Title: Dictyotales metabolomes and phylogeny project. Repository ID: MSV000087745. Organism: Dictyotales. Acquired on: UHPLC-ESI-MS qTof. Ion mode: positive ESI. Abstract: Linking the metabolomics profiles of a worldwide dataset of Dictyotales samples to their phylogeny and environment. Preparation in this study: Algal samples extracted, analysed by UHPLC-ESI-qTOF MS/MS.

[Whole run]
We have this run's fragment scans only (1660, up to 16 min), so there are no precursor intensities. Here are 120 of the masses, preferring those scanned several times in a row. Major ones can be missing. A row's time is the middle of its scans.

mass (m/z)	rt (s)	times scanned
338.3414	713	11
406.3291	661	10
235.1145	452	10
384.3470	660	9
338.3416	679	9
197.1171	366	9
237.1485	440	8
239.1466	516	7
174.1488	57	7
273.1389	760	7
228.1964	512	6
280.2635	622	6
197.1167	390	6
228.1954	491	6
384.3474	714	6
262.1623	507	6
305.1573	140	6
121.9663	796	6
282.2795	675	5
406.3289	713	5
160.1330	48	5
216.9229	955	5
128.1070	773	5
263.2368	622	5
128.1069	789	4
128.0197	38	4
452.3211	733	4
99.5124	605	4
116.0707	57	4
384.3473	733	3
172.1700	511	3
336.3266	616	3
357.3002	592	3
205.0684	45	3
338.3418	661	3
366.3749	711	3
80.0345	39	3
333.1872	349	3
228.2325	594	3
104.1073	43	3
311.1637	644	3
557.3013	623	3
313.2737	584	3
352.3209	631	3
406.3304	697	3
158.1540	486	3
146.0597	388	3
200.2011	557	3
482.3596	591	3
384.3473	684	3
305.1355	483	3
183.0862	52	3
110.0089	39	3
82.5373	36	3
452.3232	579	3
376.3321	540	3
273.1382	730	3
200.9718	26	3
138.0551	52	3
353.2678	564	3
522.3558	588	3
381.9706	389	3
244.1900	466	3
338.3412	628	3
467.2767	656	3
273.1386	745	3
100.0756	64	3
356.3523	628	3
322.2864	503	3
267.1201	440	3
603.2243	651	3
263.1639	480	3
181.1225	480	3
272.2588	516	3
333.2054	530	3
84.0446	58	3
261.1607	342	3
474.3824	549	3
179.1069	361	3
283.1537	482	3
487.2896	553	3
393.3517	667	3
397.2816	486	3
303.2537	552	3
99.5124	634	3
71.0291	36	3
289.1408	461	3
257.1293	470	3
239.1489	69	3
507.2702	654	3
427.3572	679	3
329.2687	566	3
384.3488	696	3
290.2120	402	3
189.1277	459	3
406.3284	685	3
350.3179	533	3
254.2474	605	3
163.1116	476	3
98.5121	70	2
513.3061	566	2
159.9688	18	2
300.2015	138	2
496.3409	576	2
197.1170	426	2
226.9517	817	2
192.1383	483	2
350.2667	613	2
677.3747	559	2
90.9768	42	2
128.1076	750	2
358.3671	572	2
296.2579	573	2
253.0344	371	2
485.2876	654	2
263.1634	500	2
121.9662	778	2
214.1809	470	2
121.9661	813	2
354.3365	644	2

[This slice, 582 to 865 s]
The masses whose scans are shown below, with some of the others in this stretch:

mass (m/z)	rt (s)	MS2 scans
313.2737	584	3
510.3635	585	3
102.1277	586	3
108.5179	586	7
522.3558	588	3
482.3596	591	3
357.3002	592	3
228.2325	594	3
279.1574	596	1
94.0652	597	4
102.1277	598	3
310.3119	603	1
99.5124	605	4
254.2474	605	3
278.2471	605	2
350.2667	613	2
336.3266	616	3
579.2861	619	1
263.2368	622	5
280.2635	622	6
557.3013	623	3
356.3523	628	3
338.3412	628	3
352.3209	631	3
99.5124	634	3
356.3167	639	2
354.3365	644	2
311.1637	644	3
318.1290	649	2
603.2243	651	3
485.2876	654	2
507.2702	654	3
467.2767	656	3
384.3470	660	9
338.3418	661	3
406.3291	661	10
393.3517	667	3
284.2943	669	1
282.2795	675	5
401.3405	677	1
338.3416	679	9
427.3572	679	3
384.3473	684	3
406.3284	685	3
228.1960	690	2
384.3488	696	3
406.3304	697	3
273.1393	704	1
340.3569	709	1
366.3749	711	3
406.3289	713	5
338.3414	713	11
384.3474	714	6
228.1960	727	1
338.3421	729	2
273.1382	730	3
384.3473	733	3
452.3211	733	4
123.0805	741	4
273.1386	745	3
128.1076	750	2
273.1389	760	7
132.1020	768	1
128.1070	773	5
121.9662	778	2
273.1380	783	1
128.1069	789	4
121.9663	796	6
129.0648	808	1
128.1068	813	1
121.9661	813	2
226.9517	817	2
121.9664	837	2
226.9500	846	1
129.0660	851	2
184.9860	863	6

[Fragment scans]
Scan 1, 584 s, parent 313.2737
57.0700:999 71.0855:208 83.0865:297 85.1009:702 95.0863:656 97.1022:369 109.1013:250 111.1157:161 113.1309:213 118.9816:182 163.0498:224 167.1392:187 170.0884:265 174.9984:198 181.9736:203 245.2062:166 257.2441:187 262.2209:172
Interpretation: By mass alone: 109.1013 C8H13+, 95.0863 C7H11+, 85.1009 C6H13+, 71.0855 C5H11+, 57.0700 C4H9+. Tentative formulas, best first: C19H37O3+ 0.39. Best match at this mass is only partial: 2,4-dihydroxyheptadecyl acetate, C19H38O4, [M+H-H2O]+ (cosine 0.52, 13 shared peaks).

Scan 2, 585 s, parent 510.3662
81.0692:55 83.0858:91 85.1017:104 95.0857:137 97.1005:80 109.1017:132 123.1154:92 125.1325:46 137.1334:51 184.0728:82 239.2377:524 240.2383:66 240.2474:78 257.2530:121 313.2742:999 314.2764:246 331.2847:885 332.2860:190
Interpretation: By mass alone: 109.1017 C8H13+, 97.1005 C7H13+, 95.0857 C7H11+, 85.1017 C6H13+, 83.0858 C6H11+, 81.0692 C6H9+. No confident formula. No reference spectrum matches.

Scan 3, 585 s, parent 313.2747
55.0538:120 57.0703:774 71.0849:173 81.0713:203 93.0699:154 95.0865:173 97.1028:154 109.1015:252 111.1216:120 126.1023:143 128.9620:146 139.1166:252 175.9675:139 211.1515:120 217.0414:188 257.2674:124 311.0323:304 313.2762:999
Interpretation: By mass alone: 109.1015 C8H13+, 93.0699 C7H9+, 71.0849 C5H11+, 57.0703 C4H9+, 55.0538 C4H7+. No confident formula. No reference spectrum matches.

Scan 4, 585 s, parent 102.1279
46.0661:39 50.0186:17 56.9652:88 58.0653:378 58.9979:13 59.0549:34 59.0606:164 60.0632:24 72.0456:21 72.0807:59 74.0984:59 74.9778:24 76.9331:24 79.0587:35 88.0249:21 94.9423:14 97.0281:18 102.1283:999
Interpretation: [M+H]+ of C6H15N; best candidate, uncertain: Triethylamine, CCN(CC)CC. This scan alone may not settle the call. Confidence 0.61.
Peak formulas, by exact mass: m/z 46.0661 C2H8N+ loss of C4H8; m/z 58.0653 C3H8N+ loss of C3H8; m/z 72.0807 C4H10N+ loss of C2H6; m/z 102.1283 precursor
Candidates for C6H15N [M+H]+, with the chance of each: Triethylamine, CCN(CC)CC: 0.61; not listed: 0.39

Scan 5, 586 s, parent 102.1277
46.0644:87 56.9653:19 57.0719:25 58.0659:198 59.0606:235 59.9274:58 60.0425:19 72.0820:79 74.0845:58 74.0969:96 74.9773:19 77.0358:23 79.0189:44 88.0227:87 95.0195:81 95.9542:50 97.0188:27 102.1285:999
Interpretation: The ion is C6H16N+.

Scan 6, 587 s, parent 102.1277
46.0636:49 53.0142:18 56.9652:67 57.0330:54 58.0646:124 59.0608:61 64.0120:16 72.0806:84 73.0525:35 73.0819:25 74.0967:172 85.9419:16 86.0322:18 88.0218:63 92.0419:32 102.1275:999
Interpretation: The ion is C6H16N+. This scan alone may not settle the call.

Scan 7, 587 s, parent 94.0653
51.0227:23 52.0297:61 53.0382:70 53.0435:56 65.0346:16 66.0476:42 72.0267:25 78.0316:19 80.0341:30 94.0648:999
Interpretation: Best ion formula, uncertain: C6H8N+.

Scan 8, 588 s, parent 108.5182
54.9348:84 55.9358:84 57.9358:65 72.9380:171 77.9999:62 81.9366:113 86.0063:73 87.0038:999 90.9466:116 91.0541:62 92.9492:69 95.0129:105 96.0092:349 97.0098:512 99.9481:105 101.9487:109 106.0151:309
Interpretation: No confident formula. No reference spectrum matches.

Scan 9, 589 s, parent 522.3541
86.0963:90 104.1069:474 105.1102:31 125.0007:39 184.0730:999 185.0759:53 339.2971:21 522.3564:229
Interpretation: lysophosphatidylcholine; LPC 18:1; C26H52NO7P; [M+H]+.
Peak formulas, by exact mass: m/z 86.0963 C5H12N+; m/z 104.1069 C5H14NO+; m/z 184.0730 C5H15NO4P+; m/z 522.3564 precursor

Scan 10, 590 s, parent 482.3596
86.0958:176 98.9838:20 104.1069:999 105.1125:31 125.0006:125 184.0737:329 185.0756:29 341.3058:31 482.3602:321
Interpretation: Lipid LPC O-16:0 (C24H52NO6P, [M+H]+); chains and positions are not fixed. Confidence 0.90.
Peak formulas, by exact mass: m/z 86.0958 C5H12N+; m/z 104.1069 C5H14NO+; m/z 125.0006 C2H6O4P+; m/z 184.0737 C5H15NO4P+; m/z 482.3602 precursor

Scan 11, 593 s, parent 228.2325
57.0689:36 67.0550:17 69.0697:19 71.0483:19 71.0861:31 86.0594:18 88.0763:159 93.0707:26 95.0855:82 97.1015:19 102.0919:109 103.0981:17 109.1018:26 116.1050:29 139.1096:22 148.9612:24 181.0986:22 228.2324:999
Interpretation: Tentatively Tetradecanamide, CCCCCCCCCCCCCC(N)=O or a related isomer (C14H29NO, [M+H]+). Confidence 0.58. Likely class: Fatty Acyls.
Peak formulas, by exact mass: m/z 57.0689 C4H9+ loss of C10H21NO; m/z 67.0550 C5H7+; m/z 69.0697 C5H9+ loss of C9H21NO; m/z 71.0483 C4H7O+ loss of C10H23N; m/z 71.0861 C5H11+ loss of C9H19NO; m/z 86.0594 C4H8NO+ loss of C10H22; m/z 88.0763 C4H10NO+ loss of C10H20; m/z 93.0707 C7H9+; m/z 95.0855 C7H11+; m/z 97.1015 C7H13+ loss of C7H17NO; m/z 102.0919 C5H12NO+ loss of C9H18; m/z 109.1018 C8H13+; m/z 228.2324 precursor

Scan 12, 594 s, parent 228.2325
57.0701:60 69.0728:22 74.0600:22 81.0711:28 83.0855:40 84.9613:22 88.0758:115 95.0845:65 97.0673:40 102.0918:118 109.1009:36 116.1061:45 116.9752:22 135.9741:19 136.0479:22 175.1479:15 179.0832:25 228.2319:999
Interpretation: Tentatively Tetradecanamide, CCCCCCCCCCCCCC(N)=O or a related isomer (C14H29NO, [M+H]+). Confidence 0.58.
Peak formulas, by exact mass: m/z 57.0701 C4H9+ loss of C10H21NO; m/z 74.0600 C3H8NO+ loss of C11H22; m/z 83.0855 C6H11+ loss of C8H19NO; m/z 88.0758 C4H10NO+ loss of C10H20; m/z 95.0845 C7H11+; m/z 102.0918 C5H12NO+ loss of C9H18; m/z 109.1009 C8H13+; m/z 116.1061 C6H14NO+ loss of C8H16; m/z 228.2319 precursor

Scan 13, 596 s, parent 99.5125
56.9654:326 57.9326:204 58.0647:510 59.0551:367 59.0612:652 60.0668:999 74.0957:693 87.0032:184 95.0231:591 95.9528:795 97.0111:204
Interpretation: No confident formula. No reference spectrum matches.

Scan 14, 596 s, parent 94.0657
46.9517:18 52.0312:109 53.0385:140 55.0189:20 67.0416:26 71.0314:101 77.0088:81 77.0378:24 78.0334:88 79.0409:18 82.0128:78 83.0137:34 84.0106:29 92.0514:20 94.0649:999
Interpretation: By mass alone: 78.0334 C5H4N+, 77.0378 C6H5+, 53.0385 C4H5+. No confident formula. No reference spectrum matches.

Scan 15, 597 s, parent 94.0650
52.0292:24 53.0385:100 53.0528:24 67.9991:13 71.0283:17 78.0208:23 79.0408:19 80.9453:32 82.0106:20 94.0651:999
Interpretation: The ion is C6H8N+.

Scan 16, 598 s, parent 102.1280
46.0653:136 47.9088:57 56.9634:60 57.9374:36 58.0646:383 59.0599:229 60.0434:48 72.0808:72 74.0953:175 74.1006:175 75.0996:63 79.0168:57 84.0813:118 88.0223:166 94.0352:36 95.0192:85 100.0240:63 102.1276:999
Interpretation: The ion is C6H16N+. This scan alone may not settle the call.

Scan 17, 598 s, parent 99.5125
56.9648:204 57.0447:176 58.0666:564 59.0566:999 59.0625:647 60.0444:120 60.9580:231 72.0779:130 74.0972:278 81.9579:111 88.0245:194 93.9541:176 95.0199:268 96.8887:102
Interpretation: No confident formula. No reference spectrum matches.

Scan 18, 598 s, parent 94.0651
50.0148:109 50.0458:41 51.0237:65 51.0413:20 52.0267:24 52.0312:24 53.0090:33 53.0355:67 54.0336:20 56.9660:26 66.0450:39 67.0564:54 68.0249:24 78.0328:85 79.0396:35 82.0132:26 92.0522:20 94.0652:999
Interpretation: The ion is C6H8N+. This scan alone may not settle the call.

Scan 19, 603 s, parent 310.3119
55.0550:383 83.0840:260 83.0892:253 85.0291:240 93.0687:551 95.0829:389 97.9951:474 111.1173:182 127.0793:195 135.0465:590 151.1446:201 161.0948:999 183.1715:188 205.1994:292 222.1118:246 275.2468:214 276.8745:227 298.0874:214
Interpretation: By mass alone: 111.1173 C8H15+, 85.0291 C4H5O2+, 55.0550 C4H7+. No confident formula. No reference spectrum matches.

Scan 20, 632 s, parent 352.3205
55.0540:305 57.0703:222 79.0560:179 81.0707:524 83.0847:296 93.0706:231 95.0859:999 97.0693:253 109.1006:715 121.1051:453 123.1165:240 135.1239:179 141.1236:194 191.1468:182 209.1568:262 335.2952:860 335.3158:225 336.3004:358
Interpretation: The ion is C22H42NO2+. Confidence 0.97.
Peak formulas, by exact mass: m/z 55.0540 C4H7+; m/z 57.0703 C4H9+; m/z 81.0707 C6H9+; m/z 83.0847 C6H11+; m/z 93.0706 C7H9+; m/z 95.0859 C7H11+; m/z 109.1006 C8H13+; m/z 123.1165 C9H15+; m/z 335.2952 C22H39O2+ loss of NH3

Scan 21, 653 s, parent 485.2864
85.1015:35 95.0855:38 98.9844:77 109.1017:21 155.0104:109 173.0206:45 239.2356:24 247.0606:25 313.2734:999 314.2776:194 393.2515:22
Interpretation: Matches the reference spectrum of LPG 16:0: C22H45O9P, ion [M+H]+. Compound class: lysophosphatidylglycerol.
Peak formulas, by exact mass: m/z 109.1017 C8H13+; m/z 155.0104 C3H8O5P+; m/z 173.0206 C3H10O6P+; m/z 239.2356 C16H31O+; m/z 313.2734 C19H37O3+ loss of C3H9O6P

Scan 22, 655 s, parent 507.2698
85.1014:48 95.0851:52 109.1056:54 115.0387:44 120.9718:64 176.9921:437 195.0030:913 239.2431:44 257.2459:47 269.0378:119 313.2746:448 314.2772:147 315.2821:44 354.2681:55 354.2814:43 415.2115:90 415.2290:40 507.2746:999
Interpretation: Comes out with scan 21, and together they fit one molecule, C22H45O9P, as [M+H]+ there and [M+Na]+ here. From this scan alone: By mass alone: 95.0851 C7H11+, 85.1014 C6H13+. No confident formula. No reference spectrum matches.

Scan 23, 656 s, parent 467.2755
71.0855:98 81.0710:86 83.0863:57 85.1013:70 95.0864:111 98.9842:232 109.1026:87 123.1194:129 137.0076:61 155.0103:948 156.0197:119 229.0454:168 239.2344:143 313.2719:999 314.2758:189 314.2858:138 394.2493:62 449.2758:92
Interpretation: Appears at about the same time as scan 21, and the two masses fit one molecule, C22H45O9P, as [M+H]+ there and [M+H-H2O]+ here. That would make the ion C22H44O8P+.
Peak formulas, by exact mass: m/z 71.0855 C5H11+; m/z 83.0863 C6H11+; m/z 85.1013 C6H13+; m/z 95.0864 C7H11+; m/z 98.9842 H4O4P+; m/z 155.0103 C3H8O5P+; m/z 313.2719 C19H37O3+ loss of C3H7O5P

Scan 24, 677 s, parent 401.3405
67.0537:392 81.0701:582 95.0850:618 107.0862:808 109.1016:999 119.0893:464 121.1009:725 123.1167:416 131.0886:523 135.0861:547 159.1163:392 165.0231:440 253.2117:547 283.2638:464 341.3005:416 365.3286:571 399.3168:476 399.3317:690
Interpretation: The ion is C27H45O2+.

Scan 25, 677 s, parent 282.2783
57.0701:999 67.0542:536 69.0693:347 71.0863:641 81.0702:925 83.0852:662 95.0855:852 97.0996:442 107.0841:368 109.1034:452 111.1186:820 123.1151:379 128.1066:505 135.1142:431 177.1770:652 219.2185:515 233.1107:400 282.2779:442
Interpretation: By mass alone: 95.0855 C7H11+, 83.0852 C6H11+, 81.0702 C6H9+, 71.0863 C5H11+, 69.0693 C5H9+, 67.0542 C5H7+, 57.0701 C4H9+. Tentative formulas, best first: C18H36NO+ 0.42. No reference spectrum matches.

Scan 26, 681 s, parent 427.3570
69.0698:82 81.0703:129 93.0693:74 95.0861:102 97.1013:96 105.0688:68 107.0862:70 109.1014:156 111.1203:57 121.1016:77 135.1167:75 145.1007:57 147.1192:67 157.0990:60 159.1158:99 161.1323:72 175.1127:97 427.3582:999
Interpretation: The ion is C29H47O2+. Confidence 0.98.
Peak formulas, by exact mass: m/z 69.0698 C5H9+; m/z 81.0703 C6H9+; m/z 93.0693 C7H9+; m/z 95.0861 C7H11+; m/z 97.1013 C7H13+; m/z 105.0688 C8H9+; m/z 107.0862 C8H11+; m/z 109.1014 C8H13+; m/z 121.1016 C9H13+; m/z 135.1167 C10H15+; m/z 145.1007 C11H13+; m/z 161.1323 C12H17+; m/z 427.3582 precursor
Candidates for C29H46O2 [M+H]+, with the chance of each: CC(=O)OC1CCC2(C)C(=CCC3C2CCC2(C)C(=C(C)CCCC(C)C)CCC32)C1: 0.15; not listed: 0.85

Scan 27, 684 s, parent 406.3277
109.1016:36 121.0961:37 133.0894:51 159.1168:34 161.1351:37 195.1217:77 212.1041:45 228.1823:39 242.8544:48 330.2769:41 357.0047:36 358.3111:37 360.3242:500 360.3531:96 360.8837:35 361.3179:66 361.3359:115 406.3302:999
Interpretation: C23H45NNaO3+; most likely C23H45NO3 as [M+Na]+. No structure assigned. Another ion of the same compound would help confirm this. Confidence 0.92.
Peak formulas, by exact mass: m/z 109.1016 C8H13+; m/z 133.0894 C9H11N+•; m/z 159.1168 C12H15+; m/z 330.2769 C20H37NNaO+ loss of C3H8O2; m/z 360.3242 C22H43NNaO+ loss of CH2O2; m/z 406.3302 precursor

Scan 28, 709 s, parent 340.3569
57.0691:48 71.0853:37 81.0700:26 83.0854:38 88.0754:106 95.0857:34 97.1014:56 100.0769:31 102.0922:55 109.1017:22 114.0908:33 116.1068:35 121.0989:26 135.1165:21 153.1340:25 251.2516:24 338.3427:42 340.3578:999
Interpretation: C22H46NO+; most likely C22H45NO as [M+H]+. No structure assigned. Confidence 0.99.
Peak formulas, by exact mass: m/z 57.0691 C4H9+; m/z 71.0853 C5H11+; m/z 81.0700 C6H9+; m/z 83.0854 C6H11+; m/z 88.0754 C4H10NO+; m/z 95.0857 C7H11+; m/z 97.1014 C7H13+; m/z 102.0922 C5H12NO+; m/z 109.1017 C8H13+; m/z 114.0908 C6H12NO+; m/z 116.1068 C6H14NO+; m/z 135.1165 C10H15+; m/z 340.3578 precursor
Candidates for C22H45NO [M+H]+, with the chance of each: Docosanamide, CCCCCCCCCCCCCCCCCCCCCC(N)=O: 0.44; not listed: 0.56

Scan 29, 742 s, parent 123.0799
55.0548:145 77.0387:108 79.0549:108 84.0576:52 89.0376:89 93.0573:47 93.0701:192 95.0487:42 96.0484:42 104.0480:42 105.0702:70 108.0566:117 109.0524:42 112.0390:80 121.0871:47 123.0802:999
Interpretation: C8H11O+; most likely C8H10O as [M+H]+. No structure assigned. Confidence 0.80.
Peak formulas, by exact mass: m/z 55.0548 C4H7+ loss of C4H4O; m/z 77.0387 C6H5+ loss of C2H6O; m/z 79.0549 C6H7+ loss of C2H4O; m/z 89.0376 C7H5+; m/z 93.0701 C7H9+ loss of CH2O; m/z 95.0487 C6H7O+ loss of C2H4; m/z 105.0702 C8H9+ loss of H2O; m/z 108.0566 C7H8O+•; m/z 123.0802 precursor

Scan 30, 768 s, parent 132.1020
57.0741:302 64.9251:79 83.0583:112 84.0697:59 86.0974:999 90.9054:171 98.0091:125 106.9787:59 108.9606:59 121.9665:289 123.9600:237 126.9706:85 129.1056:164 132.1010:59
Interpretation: Best ion formula, uncertain: C6H14NO2+.

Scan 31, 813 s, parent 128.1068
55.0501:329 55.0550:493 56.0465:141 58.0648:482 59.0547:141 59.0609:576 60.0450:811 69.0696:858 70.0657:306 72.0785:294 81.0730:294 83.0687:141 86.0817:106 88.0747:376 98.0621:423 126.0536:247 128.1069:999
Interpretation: The ion is C7H14NO+. Confidence 0.96.
Peak formulas, by exact mass: m/z 55.0550 C4H7+ loss of C3H7NO; m/z 58.0648 C3H8N+ loss of C4H6O; m/z 60.0450 C2H6NO+ loss of C5H8; m/z 69.0696 C5H9+ loss of C2H5NO; m/z 70.0657 C4H8N+ loss of C3H6O; m/z 88.0747 C4H10NO+ loss of C3H4; m/z 128.1069 precursor

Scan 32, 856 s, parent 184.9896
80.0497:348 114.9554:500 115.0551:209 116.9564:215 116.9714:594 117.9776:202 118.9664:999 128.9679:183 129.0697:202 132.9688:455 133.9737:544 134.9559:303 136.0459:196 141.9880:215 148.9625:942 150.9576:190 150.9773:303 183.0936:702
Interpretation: Reads as inorganic or metal-containing ion. Confidence 0.65.

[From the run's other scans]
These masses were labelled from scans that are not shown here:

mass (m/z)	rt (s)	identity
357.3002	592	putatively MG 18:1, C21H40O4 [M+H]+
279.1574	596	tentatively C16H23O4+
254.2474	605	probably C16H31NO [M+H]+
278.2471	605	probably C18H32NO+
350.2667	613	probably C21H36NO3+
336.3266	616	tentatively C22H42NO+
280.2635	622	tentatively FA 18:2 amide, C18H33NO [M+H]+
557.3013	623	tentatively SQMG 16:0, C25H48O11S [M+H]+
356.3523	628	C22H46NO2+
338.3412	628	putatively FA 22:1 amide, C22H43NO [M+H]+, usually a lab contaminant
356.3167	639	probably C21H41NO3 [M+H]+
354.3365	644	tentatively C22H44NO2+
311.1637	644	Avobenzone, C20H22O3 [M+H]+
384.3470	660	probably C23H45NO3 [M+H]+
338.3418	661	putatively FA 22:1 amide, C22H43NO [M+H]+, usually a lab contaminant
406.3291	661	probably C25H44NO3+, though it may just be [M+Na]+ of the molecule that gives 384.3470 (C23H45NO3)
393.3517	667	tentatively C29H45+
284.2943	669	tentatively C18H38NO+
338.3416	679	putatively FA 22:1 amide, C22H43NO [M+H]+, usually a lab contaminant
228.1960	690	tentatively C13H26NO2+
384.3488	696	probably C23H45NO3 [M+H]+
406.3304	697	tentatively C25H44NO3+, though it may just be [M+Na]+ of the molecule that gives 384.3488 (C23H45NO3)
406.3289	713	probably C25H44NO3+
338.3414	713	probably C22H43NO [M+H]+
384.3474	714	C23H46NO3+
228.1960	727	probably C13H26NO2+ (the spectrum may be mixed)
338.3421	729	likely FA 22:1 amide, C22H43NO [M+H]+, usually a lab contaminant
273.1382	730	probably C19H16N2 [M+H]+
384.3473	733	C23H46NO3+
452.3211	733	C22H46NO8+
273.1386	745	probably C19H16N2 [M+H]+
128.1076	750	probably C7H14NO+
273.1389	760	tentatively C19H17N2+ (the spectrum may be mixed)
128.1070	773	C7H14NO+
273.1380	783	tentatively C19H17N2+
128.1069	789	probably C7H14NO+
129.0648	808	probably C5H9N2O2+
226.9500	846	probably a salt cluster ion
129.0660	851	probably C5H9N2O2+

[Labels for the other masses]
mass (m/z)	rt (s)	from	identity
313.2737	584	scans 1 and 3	not assigned
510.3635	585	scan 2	not assigned
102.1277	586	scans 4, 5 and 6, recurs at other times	tentatively Triethylamine, C6H15N [M+H]+, usually a lab contaminant (perhaps background, or a peak's tail)
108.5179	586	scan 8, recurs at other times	not assigned (perhaps background, or a peak's tail)
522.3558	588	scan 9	LPC 18:1, C26H52NO7P [M+H]+
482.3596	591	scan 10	LPC O-16:0, C24H52NO6P [M+H]+
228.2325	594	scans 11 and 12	tentatively Tetradecanamide or an isomer, C14H29NO [M+H]+, usually a lab contaminant
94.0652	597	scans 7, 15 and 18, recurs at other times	tentatively C6H8N+ (perhaps background, or a peak's tail)
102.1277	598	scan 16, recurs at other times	probably C6H16N+ (perhaps background, or a peak's tail)
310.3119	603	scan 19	not assigned
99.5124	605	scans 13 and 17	not assigned
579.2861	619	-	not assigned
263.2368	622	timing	probably [M+H-NH3]+ of the molecule that gives 280.2635 (tentatively FA 18:2 amide)
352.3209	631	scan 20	C22H42NO2+
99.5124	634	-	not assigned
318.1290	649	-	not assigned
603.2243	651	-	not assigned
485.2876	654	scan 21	putatively LPG 16:0, C22H45O9P [M+H]+
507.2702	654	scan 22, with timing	probably [M+Na]+ of the molecule that gives 485.2876 (putatively LPG 16:0)
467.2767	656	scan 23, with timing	probably [M+H-H2O]+ of the molecule that gives 485.2876 (putatively LPG 16:0)
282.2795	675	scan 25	not assigned
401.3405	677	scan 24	probably C27H45O2+
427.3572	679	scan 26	C29H47O2+
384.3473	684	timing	probably [M+H]+ of the molecule that gives 406.3284 (C23H45NO3)
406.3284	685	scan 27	probably C23H45NO3 [M+Na]+
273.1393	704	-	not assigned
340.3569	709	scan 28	probably C22H45NO [M+H]+
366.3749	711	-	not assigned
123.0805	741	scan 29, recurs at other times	probably C8H10O [M+H]+ (perhaps background, or a peak's tail)
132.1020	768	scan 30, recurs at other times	tentatively C6H14NO2+ (perhaps background, or a peak's tail)
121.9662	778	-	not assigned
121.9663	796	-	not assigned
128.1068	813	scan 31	C7H14NO+
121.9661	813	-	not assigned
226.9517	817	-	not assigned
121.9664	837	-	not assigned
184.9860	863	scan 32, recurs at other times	probably an inorganic or metal-containing ion (perhaps background, or a peak's tail)

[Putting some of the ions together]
- At 622 s, 2 masses probably come from one molecule, tentatively FA 18:2 amide (C18H33NO): 280.2635 [M+H]+ and 263.2368 [M+H-NH3]+.
- At 654 s, 3 masses probably come from one molecule, putatively LPG 16:0 (C22H45O9P): 485.2876 [M+H]+, 507.2702 [M+Na]+ and 467.2767 [M+H-H2O]+.
- At 685 s, 2 masses probably come from one molecule, C23H45NO3: 406.3284 [M+Na]+ and 384.3473 [M+H]+.